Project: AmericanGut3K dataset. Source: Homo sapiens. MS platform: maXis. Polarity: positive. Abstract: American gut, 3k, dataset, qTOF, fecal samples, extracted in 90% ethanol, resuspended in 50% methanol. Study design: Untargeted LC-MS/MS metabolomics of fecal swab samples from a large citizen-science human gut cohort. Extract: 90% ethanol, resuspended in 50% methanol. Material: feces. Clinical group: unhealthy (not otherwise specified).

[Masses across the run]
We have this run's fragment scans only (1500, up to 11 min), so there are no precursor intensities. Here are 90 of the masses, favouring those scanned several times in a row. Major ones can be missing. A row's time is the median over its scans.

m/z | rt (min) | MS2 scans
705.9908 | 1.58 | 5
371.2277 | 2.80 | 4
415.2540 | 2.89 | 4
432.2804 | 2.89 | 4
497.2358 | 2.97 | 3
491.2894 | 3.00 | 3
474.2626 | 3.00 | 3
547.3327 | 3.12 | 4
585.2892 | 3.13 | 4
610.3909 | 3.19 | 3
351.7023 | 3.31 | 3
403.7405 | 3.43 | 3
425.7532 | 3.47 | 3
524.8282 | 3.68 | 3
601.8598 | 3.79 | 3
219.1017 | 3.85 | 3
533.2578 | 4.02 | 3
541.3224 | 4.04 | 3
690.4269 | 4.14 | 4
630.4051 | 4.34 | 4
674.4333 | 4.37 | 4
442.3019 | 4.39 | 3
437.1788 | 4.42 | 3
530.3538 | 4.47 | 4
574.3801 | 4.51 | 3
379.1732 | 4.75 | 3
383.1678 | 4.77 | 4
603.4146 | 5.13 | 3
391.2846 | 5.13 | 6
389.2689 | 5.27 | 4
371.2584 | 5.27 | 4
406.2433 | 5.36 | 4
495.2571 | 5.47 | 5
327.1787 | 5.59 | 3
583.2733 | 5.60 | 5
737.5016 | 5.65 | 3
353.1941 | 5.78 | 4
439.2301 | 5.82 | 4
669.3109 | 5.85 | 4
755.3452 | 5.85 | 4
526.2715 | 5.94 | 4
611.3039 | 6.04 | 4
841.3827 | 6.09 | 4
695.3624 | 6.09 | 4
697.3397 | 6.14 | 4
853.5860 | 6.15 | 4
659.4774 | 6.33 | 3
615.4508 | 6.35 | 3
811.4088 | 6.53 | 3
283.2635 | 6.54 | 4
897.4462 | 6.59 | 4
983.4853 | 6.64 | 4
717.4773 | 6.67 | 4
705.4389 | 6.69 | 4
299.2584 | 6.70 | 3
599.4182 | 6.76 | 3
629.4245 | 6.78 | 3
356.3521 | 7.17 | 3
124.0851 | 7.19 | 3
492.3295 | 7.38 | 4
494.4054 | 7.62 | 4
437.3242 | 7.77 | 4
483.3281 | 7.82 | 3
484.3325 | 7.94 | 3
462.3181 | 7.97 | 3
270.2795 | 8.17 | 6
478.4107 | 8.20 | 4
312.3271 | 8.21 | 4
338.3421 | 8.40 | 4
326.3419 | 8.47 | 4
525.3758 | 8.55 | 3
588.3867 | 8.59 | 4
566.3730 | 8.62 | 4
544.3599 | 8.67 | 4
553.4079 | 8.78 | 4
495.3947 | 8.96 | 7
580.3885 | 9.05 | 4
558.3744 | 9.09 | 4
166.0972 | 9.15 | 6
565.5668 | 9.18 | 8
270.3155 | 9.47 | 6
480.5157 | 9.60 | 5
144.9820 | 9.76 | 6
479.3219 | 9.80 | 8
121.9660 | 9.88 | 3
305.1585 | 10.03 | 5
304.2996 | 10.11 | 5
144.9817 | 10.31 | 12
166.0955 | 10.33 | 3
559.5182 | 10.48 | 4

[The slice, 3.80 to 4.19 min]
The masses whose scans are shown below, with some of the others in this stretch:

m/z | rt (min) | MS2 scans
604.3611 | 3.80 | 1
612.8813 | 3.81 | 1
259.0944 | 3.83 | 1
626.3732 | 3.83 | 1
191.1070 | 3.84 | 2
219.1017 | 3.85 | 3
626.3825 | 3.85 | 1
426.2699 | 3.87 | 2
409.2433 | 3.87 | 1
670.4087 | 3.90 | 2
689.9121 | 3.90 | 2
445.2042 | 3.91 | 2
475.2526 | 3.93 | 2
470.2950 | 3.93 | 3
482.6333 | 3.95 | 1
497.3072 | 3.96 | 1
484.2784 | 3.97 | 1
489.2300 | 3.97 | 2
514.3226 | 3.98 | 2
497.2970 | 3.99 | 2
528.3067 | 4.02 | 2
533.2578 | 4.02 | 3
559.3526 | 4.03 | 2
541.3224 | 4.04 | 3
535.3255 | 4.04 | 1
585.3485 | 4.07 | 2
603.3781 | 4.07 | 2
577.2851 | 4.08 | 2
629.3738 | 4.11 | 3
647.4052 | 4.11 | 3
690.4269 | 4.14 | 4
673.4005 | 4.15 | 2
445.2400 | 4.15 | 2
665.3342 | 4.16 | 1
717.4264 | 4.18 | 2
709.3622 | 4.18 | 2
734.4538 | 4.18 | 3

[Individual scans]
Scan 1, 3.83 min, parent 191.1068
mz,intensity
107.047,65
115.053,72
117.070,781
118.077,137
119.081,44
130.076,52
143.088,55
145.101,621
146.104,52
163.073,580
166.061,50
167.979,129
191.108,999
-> Mass differences fit CH2O2 to 145.101. Small ions: 145.101 C11H13+, 117.070 C9H9+.

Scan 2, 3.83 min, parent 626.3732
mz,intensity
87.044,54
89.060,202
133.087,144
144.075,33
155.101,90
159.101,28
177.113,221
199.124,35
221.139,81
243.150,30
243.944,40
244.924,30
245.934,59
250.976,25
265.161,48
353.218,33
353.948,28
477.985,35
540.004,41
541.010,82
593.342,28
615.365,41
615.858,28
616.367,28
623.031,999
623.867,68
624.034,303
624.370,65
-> Small ions: 89.060 C4H9O2+, 87.044 C4H7O2+. Possible markers: 89.060 (polyethylene glycol unit).

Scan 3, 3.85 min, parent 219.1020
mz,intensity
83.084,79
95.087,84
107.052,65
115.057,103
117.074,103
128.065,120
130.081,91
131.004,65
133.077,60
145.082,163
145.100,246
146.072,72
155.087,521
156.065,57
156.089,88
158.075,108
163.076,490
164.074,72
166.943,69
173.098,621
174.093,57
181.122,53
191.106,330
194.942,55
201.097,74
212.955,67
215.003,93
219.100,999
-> The ion is C13H15O3+. This scan alone may not settle the call.

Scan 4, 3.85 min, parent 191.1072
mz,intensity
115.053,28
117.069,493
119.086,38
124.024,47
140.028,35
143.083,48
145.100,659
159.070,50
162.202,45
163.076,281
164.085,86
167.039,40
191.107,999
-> The ion is C12H15O2+. This scan alone may not settle the call.
Annotated peaks: 115.053: C9H7+ (C3H8O2 lost); 117.069: C9H9+ (C3H6O2 lost); 119.086: C9H11+ (C3H4O2 lost); 145.100: C11H13+ (CH2O2 lost); 191.107: C12H15O2+ (precursor)

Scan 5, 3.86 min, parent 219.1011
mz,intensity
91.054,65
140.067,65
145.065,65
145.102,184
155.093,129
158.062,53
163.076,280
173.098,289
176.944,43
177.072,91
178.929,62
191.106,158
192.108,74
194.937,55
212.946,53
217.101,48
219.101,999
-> The ion is C13H15O3+.

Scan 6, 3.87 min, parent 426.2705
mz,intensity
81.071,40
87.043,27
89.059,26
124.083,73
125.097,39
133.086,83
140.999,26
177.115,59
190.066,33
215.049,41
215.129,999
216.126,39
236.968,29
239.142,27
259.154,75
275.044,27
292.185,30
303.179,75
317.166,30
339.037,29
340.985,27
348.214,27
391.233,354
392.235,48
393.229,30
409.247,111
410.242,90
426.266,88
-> Best ion formula, uncertain: C19H40NO9+. This scan alone may not settle the call.
Annotated peaks: 215.129: C14H17NO+•; 391.233: C19H35O8+ (H2O + NH3 lost); 426.266: C19H40NO9+ (precursor)

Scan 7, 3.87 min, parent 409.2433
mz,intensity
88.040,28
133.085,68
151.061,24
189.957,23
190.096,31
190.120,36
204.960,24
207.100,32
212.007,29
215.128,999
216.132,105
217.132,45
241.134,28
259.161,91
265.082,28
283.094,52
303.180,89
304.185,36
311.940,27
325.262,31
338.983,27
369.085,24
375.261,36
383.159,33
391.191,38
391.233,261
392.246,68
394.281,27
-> Best ion formula, uncertain: C19H37O9+. This scan alone may not settle the call.
Annotated peaks: 215.128: C11H19O4+; 303.180: C15H27O6+; 391.233: C19H35O8+ (H2O lost)
Ranked candidates for C19H36O9 [M+H]+: O=C(O)CCCCCCCC(=O)OCCOCCOCCOCCOCCO (in silico) (0.12); none of these (0.88)

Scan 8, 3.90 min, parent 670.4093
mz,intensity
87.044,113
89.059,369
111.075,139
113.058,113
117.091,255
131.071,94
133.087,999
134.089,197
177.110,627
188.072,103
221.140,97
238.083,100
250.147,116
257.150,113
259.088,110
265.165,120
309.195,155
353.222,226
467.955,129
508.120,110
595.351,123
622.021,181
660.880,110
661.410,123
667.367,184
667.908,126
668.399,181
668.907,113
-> Small ions: 131.071 C6H11O3+, 117.091 C6H13O2+, 89.059 C4H9O2+, 87.044 C4H7O2+. Possible markers: 89.059 (polyethylene glycol unit).

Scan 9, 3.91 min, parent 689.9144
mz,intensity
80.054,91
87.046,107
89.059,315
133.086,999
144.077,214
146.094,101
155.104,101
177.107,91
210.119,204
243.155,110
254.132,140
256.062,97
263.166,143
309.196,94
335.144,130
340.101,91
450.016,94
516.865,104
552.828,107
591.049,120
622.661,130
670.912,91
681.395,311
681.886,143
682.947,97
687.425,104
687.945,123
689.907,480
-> Small ions: 89.059 C4H9O2+. Possible markers: 89.059 (polyethylene glycol unit).

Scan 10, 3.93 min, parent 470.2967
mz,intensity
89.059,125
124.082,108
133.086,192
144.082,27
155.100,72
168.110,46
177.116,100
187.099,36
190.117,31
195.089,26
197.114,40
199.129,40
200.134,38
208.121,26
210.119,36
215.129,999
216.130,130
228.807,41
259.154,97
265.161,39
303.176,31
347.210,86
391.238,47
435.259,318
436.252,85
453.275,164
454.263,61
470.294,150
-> C21H44NO10+; most likely C21H40O10 as [M+NH4]+. No structure assigned.
Annotated peaks: 89.059: C4H9O2+; 177.116: C11H15NO+•; 215.129: C11H19O4+; 435.259: C21H39O9+ (H2O + NH3 lost); 436.252: C20H38NO9+; 454.263: C20H40NO10+ (CH4 lost); 470.294: C21H44NO10+ (precursor)
Ranked candidates for C21H40O10 [M+NH4]+: O=C(O)CCCCCCCC(=O)OCCOCCOCCOCCOCCOCCO (in silico) (0.17); none of these (0.83)

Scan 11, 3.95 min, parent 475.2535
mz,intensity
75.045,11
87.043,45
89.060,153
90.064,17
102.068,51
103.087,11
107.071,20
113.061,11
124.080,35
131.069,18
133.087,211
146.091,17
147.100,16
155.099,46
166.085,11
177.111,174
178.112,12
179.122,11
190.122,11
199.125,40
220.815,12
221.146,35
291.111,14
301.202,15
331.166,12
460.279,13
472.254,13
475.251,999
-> Comes out with scan 10, and together they fit one molecule, C21H40O10, as [M+NH4]+ there and [M+Na]+ here. Without that clue: Small ions: 107.071 C4H11O3+, 89.060 C4H9O2+, 87.043 C4H7O2+. Possible markers: 89.060 (polyethylene glycol unit).

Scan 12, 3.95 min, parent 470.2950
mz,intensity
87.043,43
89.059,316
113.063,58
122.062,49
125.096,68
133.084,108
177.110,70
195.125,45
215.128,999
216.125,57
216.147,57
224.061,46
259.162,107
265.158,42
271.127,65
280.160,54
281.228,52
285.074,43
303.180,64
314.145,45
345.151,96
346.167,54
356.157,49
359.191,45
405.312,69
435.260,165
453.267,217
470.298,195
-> C21H44NO10+; most likely C21H40O10 as [M+NH4]+. No structure assigned. This scan alone may not settle the call.
Annotated peaks: 87.043: C4H7O2+; 89.059: C4H9O2+; 125.096: C8H13O+; 215.128: C11H19O4+; 314.145: C11H24NO9+; 359.191: C14H31O10+; 435.260: C21H39O9+ (H2O + NH3 lost); 453.267: C21H41O10+ (NH3 lost); 470.298: C21H44NO10+ (precursor)
Ranked candidates for C21H40O10 [M+NH4]+: O=C(O)CCCCCCCC(=O)OCCOCCOCCOCCOCCOCCO (in silico) (0.14); none of these (0.86)

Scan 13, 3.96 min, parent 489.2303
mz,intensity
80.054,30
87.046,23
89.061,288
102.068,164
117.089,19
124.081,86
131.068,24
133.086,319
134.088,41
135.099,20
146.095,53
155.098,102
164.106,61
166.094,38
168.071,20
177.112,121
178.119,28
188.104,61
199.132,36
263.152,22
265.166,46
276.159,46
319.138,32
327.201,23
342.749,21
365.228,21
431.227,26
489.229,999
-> Small ions: 146.095 C10H12N+.

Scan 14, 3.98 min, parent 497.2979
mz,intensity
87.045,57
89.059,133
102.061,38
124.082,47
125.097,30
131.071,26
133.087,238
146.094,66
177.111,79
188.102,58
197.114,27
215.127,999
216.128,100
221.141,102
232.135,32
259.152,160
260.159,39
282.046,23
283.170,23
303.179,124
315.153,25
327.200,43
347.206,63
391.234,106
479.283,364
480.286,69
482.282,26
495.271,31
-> C23H45O11+; most likely C23H44O11 as [M+H]+. No structure assigned. This scan alone may not settle the call.
Annotated peaks: 89.059: C4H9O2+; 177.111: C8H17O4+; 215.127: C11H19O4+; 259.152: C13H23O5+; 303.179: C15H27O6+; 327.200: C14H31O8+; 347.206: C17H31O7+; 391.234: C19H35O8+; 479.283: C23H43O10+ (H2O lost)
Ranked candidates for C23H44O11 [M+H]+: O=C(O)CCCCCCCC(=O)OCCOCCOCCOCCOCCOCCOCCO (in silico) (0.12); none of these (0.88)

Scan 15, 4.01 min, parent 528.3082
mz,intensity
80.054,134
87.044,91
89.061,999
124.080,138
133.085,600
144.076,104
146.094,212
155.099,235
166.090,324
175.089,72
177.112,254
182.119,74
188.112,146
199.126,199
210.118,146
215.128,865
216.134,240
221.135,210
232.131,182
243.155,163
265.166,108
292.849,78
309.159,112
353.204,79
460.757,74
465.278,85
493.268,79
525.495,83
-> Best ion formula, uncertain: C27H47NO7P+. This spectrum alone may not be enough to confirm it.
Annotated peaks: 87.044: C4H7O2+; 215.128: C11H19O4+; 265.166: C15H23NO3+•; 309.159: C17H26O3P+; 465.278: C26H42O5P+ (CH5NO2 lost); 493.268: C27H42O6P+ (H2O + NH3 lost)

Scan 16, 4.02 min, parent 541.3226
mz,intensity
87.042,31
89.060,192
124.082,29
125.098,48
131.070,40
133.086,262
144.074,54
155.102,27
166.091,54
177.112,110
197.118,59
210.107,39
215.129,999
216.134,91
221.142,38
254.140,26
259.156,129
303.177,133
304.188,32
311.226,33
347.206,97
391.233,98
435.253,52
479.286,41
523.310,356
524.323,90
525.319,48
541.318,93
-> Best ion formula, uncertain: C25H49O12+. This scan alone may not settle the call.

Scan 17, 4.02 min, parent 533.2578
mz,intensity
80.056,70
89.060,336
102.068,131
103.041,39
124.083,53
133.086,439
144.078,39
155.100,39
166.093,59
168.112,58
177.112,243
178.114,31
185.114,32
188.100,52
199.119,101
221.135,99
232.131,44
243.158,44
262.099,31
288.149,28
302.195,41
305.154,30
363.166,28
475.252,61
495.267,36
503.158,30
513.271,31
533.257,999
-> Best ion formula, uncertain: C25H41O12+. This ion alone may not settle the call.
Annotated peaks: 89.060: C4H9O2+; 177.112: C8H17O4+; 243.158: C13H23O4+; 363.166: C16H27O9+; 475.252: C23H39O10+ (C2H2O2 lost); 533.257: C25H41O12+ (precursor)

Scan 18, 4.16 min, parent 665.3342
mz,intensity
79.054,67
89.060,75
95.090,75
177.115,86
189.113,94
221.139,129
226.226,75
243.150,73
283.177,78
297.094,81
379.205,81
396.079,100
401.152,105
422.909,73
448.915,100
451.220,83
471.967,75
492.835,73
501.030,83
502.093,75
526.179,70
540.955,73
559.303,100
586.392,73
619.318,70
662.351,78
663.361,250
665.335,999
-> Small ions: 89.060 C4H9O2+, 79.054 C6H7+. Possible markers: 89.060 (polyethylene glycol unit).

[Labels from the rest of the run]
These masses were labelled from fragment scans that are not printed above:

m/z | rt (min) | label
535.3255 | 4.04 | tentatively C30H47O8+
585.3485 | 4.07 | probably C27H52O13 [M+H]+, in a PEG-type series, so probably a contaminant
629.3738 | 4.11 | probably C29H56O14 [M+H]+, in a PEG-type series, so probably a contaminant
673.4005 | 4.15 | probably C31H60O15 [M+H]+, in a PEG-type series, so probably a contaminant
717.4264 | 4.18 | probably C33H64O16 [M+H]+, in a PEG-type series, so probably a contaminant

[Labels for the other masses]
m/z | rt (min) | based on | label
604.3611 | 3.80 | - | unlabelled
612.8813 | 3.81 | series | likely an ethoxylated polymer, one of a series 44.026 Da apart in neutral mass
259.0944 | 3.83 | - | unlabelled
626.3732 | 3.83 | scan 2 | unlabelled
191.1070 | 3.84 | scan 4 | probably C12H15O2+
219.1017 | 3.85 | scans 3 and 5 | probably C13H15O3+
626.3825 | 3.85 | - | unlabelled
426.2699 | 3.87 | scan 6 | tentatively C19H40NO9+
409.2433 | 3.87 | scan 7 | tentatively C19H37O9+, in a PEG-type series, so probably a contaminant
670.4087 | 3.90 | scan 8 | unlabelled
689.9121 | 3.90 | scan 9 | unlabelled
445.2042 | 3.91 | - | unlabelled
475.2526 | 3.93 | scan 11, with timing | probably [M+Na]+ of the molecule that gives 470.2950 (C21H40O10)
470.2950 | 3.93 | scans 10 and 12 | probably C21H40O10 [M+NH4]+
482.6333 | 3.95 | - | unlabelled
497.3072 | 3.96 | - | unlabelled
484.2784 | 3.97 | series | likely an ethoxylated polymer, one of a series 44.026 Da apart in neutral mass
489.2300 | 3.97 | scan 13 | unlabelled
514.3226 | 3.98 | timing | probably [M+NH4]+ of the molecule that gives 497.2970 (C23H44O11), in a PEG-type series, so probably a contaminant
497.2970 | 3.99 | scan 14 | probably C23H44O11 [M+H]+, in a PEG-type series, so probably a contaminant
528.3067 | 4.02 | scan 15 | tentatively C27H47NO7P+, in a PEG-type series, so probably a contaminant
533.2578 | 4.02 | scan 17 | tentatively C25H41O12+
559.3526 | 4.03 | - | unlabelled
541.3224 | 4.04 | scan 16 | tentatively C25H49O12+, in a PEG-type series, so probably a contaminant
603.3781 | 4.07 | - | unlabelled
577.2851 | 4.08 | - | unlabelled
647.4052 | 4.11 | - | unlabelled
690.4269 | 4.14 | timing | probably [M+NH4]+ of the molecule that gives 673.4005 (C31H60O15), in a PEG-type series, so probably a contaminant
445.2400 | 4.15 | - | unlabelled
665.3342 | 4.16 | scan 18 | unlabelled
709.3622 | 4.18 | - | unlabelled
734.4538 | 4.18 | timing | probably [M+NH4]+ of the molecule that gives 717.4264 (C33H64O16), in a PEG-type series, so probably a contaminant

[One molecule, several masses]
- At 3.93 min, 2 masses probably come from one molecule, C21H40O10: 470.2950 [M+NH4]+ and 475.2526 [M+Na]+.
- At 3.99 min, 2 masses probably come from one molecule, C23H44O11, in a PEG-type series, so probably a contaminant: 497.2970 [M+H]+ and 514.3226 [M+NH4]+.
- At 4.15 min, 2 masses probably come from one molecule, C31H60O15, in a PEG-type series, so probably a contaminant: 673.4005 [M+H]+ and 690.4269 [M+NH4]+.
- At 4.18 min, 2 masses probably come from one molecule, C33H64O16, in a PEG-type series, so probably a contaminant: 717.4264 [M+H]+ and 734.4538 [M+NH4]+.